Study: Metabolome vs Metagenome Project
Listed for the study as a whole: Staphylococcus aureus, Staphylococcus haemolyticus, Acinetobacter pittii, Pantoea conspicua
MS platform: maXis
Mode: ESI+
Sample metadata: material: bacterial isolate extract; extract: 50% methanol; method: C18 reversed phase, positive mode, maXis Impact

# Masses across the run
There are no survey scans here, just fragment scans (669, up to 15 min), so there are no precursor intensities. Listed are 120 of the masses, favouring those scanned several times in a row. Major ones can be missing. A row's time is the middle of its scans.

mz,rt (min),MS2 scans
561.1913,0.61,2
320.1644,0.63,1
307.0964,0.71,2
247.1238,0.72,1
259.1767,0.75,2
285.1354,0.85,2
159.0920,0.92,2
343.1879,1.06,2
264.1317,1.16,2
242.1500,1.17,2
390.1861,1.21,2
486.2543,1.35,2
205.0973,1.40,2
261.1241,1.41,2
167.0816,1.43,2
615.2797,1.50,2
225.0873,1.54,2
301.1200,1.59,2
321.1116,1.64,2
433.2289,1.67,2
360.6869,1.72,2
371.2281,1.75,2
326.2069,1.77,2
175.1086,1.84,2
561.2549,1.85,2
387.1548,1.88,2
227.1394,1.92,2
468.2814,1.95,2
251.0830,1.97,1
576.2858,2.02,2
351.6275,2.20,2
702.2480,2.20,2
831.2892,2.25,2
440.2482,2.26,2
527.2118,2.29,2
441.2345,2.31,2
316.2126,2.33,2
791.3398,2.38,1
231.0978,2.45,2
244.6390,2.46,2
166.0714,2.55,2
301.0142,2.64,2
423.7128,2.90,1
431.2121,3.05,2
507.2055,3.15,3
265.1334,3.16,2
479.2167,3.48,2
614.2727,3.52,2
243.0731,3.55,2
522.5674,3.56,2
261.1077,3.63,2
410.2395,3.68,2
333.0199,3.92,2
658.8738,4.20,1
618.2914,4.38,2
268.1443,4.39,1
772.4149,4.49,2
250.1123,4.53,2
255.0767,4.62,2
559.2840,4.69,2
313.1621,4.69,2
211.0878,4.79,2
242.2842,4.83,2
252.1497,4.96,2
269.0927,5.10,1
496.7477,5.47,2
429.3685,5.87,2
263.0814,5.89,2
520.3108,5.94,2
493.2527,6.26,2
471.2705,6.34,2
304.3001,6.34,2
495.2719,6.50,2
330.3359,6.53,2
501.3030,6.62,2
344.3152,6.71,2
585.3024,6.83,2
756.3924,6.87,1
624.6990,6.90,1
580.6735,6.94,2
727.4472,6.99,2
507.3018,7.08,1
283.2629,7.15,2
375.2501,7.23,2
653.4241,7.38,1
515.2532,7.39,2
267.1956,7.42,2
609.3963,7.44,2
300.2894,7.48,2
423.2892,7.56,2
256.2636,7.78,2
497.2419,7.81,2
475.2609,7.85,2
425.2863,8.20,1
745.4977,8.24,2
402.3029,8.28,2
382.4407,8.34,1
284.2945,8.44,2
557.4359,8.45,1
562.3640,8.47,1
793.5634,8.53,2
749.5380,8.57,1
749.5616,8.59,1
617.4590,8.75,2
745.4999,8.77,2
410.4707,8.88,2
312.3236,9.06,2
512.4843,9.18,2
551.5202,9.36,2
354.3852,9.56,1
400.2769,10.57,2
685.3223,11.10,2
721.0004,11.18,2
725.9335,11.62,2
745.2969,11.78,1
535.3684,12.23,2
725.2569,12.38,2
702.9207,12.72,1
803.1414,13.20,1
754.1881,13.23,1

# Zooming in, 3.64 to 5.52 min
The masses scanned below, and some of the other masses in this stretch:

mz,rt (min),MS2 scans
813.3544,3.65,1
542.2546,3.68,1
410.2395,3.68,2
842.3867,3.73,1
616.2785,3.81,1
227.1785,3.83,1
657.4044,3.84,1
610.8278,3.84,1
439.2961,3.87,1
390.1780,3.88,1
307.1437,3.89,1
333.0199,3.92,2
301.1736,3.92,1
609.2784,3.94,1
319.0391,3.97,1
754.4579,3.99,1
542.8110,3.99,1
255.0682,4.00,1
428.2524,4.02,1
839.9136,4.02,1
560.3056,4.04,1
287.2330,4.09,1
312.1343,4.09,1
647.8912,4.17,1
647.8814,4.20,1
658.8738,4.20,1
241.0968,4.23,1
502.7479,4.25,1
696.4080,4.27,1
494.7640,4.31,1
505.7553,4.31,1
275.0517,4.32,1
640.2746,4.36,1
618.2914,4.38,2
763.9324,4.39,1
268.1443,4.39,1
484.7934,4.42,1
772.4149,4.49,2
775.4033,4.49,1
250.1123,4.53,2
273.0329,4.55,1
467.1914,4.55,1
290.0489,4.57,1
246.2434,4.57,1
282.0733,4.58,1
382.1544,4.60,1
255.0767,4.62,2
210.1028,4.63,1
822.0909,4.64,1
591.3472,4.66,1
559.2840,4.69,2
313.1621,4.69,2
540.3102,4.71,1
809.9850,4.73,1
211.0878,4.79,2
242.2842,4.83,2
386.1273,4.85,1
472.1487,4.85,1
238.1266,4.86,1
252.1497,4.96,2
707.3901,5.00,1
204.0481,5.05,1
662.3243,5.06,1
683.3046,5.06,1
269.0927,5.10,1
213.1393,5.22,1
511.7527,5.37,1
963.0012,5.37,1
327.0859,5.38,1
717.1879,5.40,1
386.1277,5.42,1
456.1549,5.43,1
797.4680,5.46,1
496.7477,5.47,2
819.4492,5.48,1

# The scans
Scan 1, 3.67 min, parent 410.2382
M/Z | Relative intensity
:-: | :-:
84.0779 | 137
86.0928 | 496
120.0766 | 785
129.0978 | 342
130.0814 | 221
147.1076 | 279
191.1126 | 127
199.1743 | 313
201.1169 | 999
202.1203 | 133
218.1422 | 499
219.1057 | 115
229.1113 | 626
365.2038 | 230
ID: Assigned ions: 191.1126 C6H15N4O3+, 120.0766 C3H10N3O2+. Best ion formula, uncertain: C19H32N5O5+.

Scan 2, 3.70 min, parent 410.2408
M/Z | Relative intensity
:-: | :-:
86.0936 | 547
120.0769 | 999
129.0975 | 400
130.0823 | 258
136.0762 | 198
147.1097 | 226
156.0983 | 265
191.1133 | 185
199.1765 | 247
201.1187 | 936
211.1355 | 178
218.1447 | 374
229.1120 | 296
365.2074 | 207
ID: Assigned ions: 191.1133 C6H15N4O3+, 136.0762 C8H10NO+, 120.0769 C3H10N3O2+. Best ion formula, uncertain: C19H32N5O5+.

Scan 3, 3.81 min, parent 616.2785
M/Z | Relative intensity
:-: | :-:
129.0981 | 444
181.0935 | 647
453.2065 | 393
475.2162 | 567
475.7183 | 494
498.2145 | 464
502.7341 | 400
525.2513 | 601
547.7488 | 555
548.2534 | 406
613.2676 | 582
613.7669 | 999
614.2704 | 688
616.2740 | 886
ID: Unassigned.

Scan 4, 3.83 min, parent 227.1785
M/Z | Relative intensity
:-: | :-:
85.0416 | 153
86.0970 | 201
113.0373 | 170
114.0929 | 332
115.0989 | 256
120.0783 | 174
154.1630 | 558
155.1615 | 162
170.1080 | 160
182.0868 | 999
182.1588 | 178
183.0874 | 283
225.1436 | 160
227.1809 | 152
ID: No confident match or formula.

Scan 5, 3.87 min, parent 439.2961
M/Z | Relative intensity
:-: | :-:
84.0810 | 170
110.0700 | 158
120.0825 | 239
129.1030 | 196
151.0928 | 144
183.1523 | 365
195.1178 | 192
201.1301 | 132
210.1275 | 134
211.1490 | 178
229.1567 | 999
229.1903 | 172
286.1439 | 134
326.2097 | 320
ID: By mass alone: 129.1030 C6H13N2O+, 84.0810 C5H10N+.

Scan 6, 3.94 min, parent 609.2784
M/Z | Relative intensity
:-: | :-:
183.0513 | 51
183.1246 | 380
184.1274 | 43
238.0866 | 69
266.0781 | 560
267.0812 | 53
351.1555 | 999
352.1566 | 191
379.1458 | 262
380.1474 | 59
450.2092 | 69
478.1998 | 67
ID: Formula candidates: C31H42N2NaO9+ 0.10.

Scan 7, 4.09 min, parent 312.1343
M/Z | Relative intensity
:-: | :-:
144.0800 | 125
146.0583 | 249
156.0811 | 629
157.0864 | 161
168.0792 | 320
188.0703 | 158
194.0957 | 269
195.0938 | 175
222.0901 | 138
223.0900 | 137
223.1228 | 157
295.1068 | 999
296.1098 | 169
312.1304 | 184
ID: C17H18N3O3+; most likely C17H17N3O3 as [M+H]+. No structure assigned. Estimated probability 0.96.

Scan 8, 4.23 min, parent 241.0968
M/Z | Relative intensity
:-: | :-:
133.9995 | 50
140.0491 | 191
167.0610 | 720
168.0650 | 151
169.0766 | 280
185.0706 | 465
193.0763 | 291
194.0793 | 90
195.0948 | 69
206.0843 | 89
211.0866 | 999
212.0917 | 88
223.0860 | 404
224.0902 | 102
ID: Assigned product ions: 223.0860 C14H11N2O+, 211.0866 C13H11N2O+, 185.0706 C11H9N2O+, 167.0610 C11H7N2+. C14H13N2O2+; most likely C14H12N2O2 as [M+H]+. No structure assigned. Estimated probability 0.98.
Ranked candidates for C14H12N2O2 [M+H]+:
  3-hydroxy-1-(9H-pyrido[3,4-b]indol-1-yl)propan-1-one, O=C(CCO)c1nccc2c1[nH]c1ccccc12 (in silico) (19%)
  something else (81%)

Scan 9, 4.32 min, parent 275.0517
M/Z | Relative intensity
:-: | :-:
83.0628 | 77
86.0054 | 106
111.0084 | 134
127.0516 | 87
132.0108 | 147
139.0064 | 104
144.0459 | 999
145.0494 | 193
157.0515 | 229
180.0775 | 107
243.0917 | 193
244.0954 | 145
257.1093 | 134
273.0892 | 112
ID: By mass alone: 111.0084 C5H3O3+.

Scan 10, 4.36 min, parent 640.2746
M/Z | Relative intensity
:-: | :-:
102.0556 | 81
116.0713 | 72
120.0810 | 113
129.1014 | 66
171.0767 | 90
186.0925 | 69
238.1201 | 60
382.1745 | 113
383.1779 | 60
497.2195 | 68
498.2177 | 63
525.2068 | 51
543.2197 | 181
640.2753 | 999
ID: C33H39N5NaO7+; most likely C33H39N5O7 as [M+Na]+. No structure assigned. This ion alone may not settle the call. Estimated probability 0.79.

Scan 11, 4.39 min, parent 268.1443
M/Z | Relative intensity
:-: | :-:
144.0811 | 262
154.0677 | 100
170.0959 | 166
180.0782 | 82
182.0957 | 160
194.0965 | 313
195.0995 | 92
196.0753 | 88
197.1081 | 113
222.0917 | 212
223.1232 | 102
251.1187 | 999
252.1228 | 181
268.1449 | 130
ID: Peaks explained: 251.1187 C16H15N2O+, 222.0917 C15H12NO+, 194.0965 C14H12N+, 144.0811 C10H10N+. C16H18N3O+; most likely C16H17N3O as [M+H]+. No structure assigned. Estimated probability 0.95.
Ranked candidates for C16H17N3O [M+H]+:
  NC(=O)C1=CN2CCc3c([nH]c4ccccc34)C2CC1 (in silico) (15%)
  something else (85%)

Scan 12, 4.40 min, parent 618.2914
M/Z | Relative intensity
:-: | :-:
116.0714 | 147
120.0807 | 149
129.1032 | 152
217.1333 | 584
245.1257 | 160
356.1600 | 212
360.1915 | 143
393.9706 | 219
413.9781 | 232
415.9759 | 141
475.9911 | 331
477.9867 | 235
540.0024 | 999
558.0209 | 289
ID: Appears at about the same time as scan 10, and the two masses fit one molecule, C33H39N5O7, as [M+Na]+ there and [M+H]+ here. That would make the ion C33H40N5O7+.

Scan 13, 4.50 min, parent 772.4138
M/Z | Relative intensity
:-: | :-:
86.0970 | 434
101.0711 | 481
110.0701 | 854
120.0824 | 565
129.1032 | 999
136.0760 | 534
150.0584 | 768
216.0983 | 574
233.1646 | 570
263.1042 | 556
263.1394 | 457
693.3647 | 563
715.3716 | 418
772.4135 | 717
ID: By mass alone: 136.0760 C8H10NO+, 101.0711 C4H9N2O+, 86.0970 C5H12N+.

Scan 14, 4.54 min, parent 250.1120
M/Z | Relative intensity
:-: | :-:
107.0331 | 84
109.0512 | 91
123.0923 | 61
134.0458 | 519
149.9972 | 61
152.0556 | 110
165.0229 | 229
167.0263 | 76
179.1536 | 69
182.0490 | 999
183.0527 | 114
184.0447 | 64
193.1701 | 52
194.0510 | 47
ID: C11H16N5S+; most likely C11H15N5S as [M+H]+. No structure assigned. Estimated probability 0.94.
Ranked candidates for C11H15N5S [M+H]+:
  N-(3-methylbut-2-enyl)-2-methylsulfanyl-7H-purin-6-amine, CSc1nc(NCC=C(C)C)c2[nH]cnc2n1 (34%)
  something else (66%)

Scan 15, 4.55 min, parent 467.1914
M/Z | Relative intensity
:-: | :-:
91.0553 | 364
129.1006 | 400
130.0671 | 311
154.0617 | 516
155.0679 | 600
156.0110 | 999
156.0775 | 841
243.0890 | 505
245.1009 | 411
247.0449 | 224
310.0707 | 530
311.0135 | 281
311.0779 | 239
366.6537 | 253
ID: Not annotated.

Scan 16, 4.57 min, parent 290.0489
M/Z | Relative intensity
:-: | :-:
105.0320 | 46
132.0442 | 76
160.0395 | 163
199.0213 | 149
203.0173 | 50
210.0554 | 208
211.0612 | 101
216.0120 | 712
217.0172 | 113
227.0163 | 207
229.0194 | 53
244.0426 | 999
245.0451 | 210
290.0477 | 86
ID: Assigned product ions: 244.0426 C13H10NO2S+, 216.0120 C11H6NO2S+. C14H12NO4S+; most likely C14H11NO4S as [M+H]+. No structure assigned. Estimated probability 0.98.
Ranked candidates for C14H11NO4S [M+H]+:
  O=C1C2=C(SCCC(C(=O)O)N2)C(=O)c2ccccc21 (in silico) (20%)
  something else (80%)

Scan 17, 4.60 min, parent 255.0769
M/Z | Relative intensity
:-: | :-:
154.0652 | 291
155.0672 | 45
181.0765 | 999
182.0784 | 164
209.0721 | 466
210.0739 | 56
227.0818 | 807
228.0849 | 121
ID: C14H11N2O3+; most likely C14H10N2O3 as [M+H]+. No structure assigned. This scan alone may not settle the call. Estimated probability 0.76.

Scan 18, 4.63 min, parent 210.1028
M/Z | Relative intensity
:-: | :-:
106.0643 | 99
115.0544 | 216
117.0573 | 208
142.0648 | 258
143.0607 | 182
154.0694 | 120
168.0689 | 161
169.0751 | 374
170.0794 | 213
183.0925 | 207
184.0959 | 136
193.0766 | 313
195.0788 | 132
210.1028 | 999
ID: Assigned product ions: 193.0766 C13H9N2+, 183.0925 C12H11N2+, 169.0751 C11H9N2+, 143.0607 C9H7N2+, 142.0648 C10H8N+, 115.0544 C9H7+. Composition C13H12N3+; not identified further. Estimated probability 0.94.

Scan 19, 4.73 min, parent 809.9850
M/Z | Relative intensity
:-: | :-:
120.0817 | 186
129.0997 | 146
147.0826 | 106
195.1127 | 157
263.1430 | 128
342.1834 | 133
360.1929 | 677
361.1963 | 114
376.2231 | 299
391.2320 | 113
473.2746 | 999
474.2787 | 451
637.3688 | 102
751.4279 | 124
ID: No annotation.

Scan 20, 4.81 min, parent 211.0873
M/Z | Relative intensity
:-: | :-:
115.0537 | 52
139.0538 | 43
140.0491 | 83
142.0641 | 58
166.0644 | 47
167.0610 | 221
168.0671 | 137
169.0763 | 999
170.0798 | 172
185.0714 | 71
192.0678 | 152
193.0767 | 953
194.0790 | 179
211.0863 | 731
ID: Formula C13H10N2O, ion [M+H]+. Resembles 1-acetyl beta carboline (CC(=O)c1nccc2c1[nH]c1ccccc12) but not peak for peak; possibly an isomer.

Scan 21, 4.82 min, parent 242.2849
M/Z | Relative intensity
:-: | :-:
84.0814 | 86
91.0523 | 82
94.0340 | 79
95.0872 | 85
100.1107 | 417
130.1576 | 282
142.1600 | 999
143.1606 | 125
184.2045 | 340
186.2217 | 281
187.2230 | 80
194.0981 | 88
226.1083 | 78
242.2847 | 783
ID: Composition C16H36N+; not identified further.

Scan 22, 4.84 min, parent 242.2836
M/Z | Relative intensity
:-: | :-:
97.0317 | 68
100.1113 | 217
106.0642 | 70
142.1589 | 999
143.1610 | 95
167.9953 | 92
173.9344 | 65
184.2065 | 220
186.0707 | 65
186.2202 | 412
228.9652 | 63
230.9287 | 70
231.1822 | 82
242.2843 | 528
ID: Assigned product ions: 184.2065 C12H26N+, 142.1589 C9H20N+, 100.1113 C6H14N+. Composition C16H36N+; not identified further. Estimated probability 1.00.

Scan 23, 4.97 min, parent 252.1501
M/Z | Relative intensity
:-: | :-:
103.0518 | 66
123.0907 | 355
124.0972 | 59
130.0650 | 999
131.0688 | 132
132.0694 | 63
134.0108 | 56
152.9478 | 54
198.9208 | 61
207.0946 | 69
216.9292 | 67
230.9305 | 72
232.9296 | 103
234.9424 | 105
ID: C16H18N3+; most likely C16H17N3 as [M+H]+. No structure assigned. Estimated probability 0.84.

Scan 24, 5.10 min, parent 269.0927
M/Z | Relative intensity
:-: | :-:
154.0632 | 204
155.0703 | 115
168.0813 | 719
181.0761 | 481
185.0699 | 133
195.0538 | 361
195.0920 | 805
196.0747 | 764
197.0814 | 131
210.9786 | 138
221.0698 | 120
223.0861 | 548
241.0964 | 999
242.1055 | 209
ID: C15H13N2O3+; most likely C15H12N2O3 as [M+H]+. No structure assigned. Estimated probability 0.77.

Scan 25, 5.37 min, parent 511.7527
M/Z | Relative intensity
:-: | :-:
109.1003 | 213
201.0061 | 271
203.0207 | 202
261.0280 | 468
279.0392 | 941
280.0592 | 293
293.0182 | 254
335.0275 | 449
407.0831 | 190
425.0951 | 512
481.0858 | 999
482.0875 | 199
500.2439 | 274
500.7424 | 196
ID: By mass alone: 109.1003 C8H13+.

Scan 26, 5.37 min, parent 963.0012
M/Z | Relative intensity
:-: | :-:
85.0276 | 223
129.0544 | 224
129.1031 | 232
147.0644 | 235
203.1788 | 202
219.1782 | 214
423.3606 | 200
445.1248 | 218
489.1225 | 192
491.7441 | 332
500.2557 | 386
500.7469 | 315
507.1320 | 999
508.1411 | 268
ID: By mass alone: 85.0276 C4H5O2+.

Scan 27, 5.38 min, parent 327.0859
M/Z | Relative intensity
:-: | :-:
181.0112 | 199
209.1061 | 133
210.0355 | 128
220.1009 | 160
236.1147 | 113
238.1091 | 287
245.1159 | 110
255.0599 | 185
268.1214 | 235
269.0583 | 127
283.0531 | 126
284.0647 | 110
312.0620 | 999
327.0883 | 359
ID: Best ion formula, uncertain: C18H15O6+. Some main peaks are unassigned, so the spectrum may be mixed.

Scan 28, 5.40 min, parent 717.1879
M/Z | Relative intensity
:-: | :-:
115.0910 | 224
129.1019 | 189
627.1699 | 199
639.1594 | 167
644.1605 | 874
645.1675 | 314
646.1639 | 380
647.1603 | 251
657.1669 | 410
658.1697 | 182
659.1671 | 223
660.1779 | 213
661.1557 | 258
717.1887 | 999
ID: Mass differences fit C2H4O2 to 657.1669.

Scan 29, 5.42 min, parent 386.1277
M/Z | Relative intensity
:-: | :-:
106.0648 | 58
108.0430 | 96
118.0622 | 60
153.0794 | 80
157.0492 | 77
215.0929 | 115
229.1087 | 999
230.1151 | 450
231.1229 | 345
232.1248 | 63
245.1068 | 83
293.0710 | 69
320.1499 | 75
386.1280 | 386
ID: Assigned product ions: 231.1229 C12H15N4O+, 229.1087 C12H13N4O+. C18H20N5O3S+; most likely C18H19N5O3S as [M+H]+. No structure assigned. Estimated probability 0.94.
Ranked candidates for C18H19N5O3S [M+H]+:
  Nc1ccc(S(=O)(=O)Nc2nc3ccccc3nc2N2CCOCC2)cc1 (11%)
  something else (89%)

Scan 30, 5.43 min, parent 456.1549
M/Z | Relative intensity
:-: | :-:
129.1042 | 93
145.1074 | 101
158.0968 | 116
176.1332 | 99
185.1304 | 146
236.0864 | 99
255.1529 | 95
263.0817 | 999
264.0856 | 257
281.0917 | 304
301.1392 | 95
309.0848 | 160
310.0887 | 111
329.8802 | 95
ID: C26H22N3O5+; most likely C26H21N3O5 as [M+H]+. No structure assigned. This scan alone may not settle the call. Estimated probability 0.81.
Ranked candidates for C26H21N3O5 [M+H]+:
  O=C(NC(Cc1ccccc1)C(=O)O)c1cc2c([nH]c3ccccc32)c(-c2ccc(CO)o2)n1 (in silico) (17%)
  something else (83%)

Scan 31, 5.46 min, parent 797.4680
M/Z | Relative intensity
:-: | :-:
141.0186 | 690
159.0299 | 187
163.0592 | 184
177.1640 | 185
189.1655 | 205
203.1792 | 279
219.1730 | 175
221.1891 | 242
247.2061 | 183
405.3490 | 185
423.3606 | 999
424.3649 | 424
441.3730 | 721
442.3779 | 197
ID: Assigned product ions: 441.3730 C30H49O2+, 423.3606 C30H47O+, 405.3490 C30H45+, 221.1891 C15H25O+, 203.1792 C15H23+, 141.0186 C6H5O4+. Tentatively Soyasaponin III, CC1(C)CC(O)C2(C)CCC3(C)C(=CCC4C5(C)CCC(OC6OC(C(=O)O)C(O)C(O)C6OC6OC(CO)C(O)C(O)C6O)C(C)(CO)C5CCC43C)C2C1 or a related isomer (C42H68O14, [M+H]+). Estimated probability 0.68.

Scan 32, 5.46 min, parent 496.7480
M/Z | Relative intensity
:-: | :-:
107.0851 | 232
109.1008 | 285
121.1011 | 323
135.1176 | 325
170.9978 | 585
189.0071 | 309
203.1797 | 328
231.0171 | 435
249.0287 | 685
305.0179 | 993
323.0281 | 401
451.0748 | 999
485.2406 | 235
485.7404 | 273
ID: By mass alone: 135.1176 C10H15+, 121.1011 C9H13+, 109.1008 C8H13+, 107.0851 C8H11+.

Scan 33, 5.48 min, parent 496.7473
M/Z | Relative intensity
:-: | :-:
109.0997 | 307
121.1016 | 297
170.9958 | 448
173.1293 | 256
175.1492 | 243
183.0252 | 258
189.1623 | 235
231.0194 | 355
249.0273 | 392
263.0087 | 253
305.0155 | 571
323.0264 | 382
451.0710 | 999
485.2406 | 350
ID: By mass alone: 121.1016 C9H13+.

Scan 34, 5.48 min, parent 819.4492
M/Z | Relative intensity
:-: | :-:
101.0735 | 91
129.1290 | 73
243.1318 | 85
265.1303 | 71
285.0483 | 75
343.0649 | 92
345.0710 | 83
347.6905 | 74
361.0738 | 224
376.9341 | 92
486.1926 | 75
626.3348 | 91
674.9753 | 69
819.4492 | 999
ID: Appears at about the same time as scan 31, and together they fit one molecule, C42H68O14, as [M+H]+ there and [M+Na]+ here. The ion is then C42H68NaO14+.

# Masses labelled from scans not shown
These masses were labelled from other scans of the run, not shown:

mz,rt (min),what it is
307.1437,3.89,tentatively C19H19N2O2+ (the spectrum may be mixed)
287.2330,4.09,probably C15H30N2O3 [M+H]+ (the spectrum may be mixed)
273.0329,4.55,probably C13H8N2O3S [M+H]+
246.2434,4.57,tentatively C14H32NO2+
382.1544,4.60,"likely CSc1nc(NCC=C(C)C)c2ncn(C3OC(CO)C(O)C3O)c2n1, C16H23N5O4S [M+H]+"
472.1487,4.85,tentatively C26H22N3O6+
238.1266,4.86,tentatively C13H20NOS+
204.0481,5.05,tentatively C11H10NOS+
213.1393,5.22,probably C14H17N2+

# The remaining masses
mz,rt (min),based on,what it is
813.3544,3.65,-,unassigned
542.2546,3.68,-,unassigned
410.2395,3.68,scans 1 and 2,tentatively C19H32N5O5+
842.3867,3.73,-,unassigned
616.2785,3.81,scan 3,unassigned
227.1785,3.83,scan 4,unassigned
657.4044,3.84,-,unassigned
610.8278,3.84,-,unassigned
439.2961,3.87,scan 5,unassigned
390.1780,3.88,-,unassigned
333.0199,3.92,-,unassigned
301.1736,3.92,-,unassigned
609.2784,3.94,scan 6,unassigned
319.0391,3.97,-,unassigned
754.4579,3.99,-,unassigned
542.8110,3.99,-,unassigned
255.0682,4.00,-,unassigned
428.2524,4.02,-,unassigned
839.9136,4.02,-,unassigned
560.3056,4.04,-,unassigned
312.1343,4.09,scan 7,probably C17H17N3O3 [M+H]+
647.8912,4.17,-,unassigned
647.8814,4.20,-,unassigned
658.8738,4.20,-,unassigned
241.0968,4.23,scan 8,probably C14H12N2O2 [M+H]+
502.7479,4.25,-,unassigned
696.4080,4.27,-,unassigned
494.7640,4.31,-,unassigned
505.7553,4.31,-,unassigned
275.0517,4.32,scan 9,unassigned
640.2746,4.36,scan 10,probably C33H39N5O7 [M+Na]+
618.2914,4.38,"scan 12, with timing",probably [M+H]+ of the molecule that gives 640.2746 (C33H39N5O7)
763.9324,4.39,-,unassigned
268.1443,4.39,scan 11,probably C16H17N3O [M+H]+
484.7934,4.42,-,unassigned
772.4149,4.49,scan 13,unassigned
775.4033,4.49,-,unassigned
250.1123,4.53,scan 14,probably C11H15N5S [M+H]+
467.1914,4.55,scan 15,unassigned
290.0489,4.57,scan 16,probably C14H11NO4S [M+H]+
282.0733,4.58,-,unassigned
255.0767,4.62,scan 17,probably C14H10N2O3 [M+H]+
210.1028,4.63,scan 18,C13H12N3+
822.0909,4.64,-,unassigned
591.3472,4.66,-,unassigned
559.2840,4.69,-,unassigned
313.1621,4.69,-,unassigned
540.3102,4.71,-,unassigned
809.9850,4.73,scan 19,unassigned
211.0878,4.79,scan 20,"tentatively 1-acetyl beta carboline or an isomer, C13H10N2O [M+H]+"
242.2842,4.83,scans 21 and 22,probably C16H36N+
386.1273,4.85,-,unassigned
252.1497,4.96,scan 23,probably C16H17N3 [M+H]+
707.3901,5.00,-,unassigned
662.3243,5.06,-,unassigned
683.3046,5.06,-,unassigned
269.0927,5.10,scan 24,probably C15H12N2O3 [M+H]+
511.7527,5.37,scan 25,unassigned
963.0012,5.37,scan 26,unassigned
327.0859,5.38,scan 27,tentatively C18H15O6+ (the spectrum may be mixed)
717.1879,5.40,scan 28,unassigned
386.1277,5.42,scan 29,probably C18H19N5O3S [M+H]+
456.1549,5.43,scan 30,probably C26H21N3O5 [M+H]+
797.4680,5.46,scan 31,"tentatively Soyasaponin III or an isomer, C42H68O14 [M+H]+"
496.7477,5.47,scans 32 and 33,unassigned
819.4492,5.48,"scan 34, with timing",probably [M+Na]+ of the molecule that gives 797.4680 (tentatively Soyasaponin III or an isomer)

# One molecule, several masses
- At 4.36 min, 2 masses probably come from one molecule, C33H39N5O7: 640.2746 [M+Na]+ and 618.2914 [M+H]+.
- At 5.46 min, 2 masses probably come from one molecule, tentatively Soyasaponin III or an isomer (C42H68O14): 797.4680 [M+H]+ and 819.4492 [M+Na]+.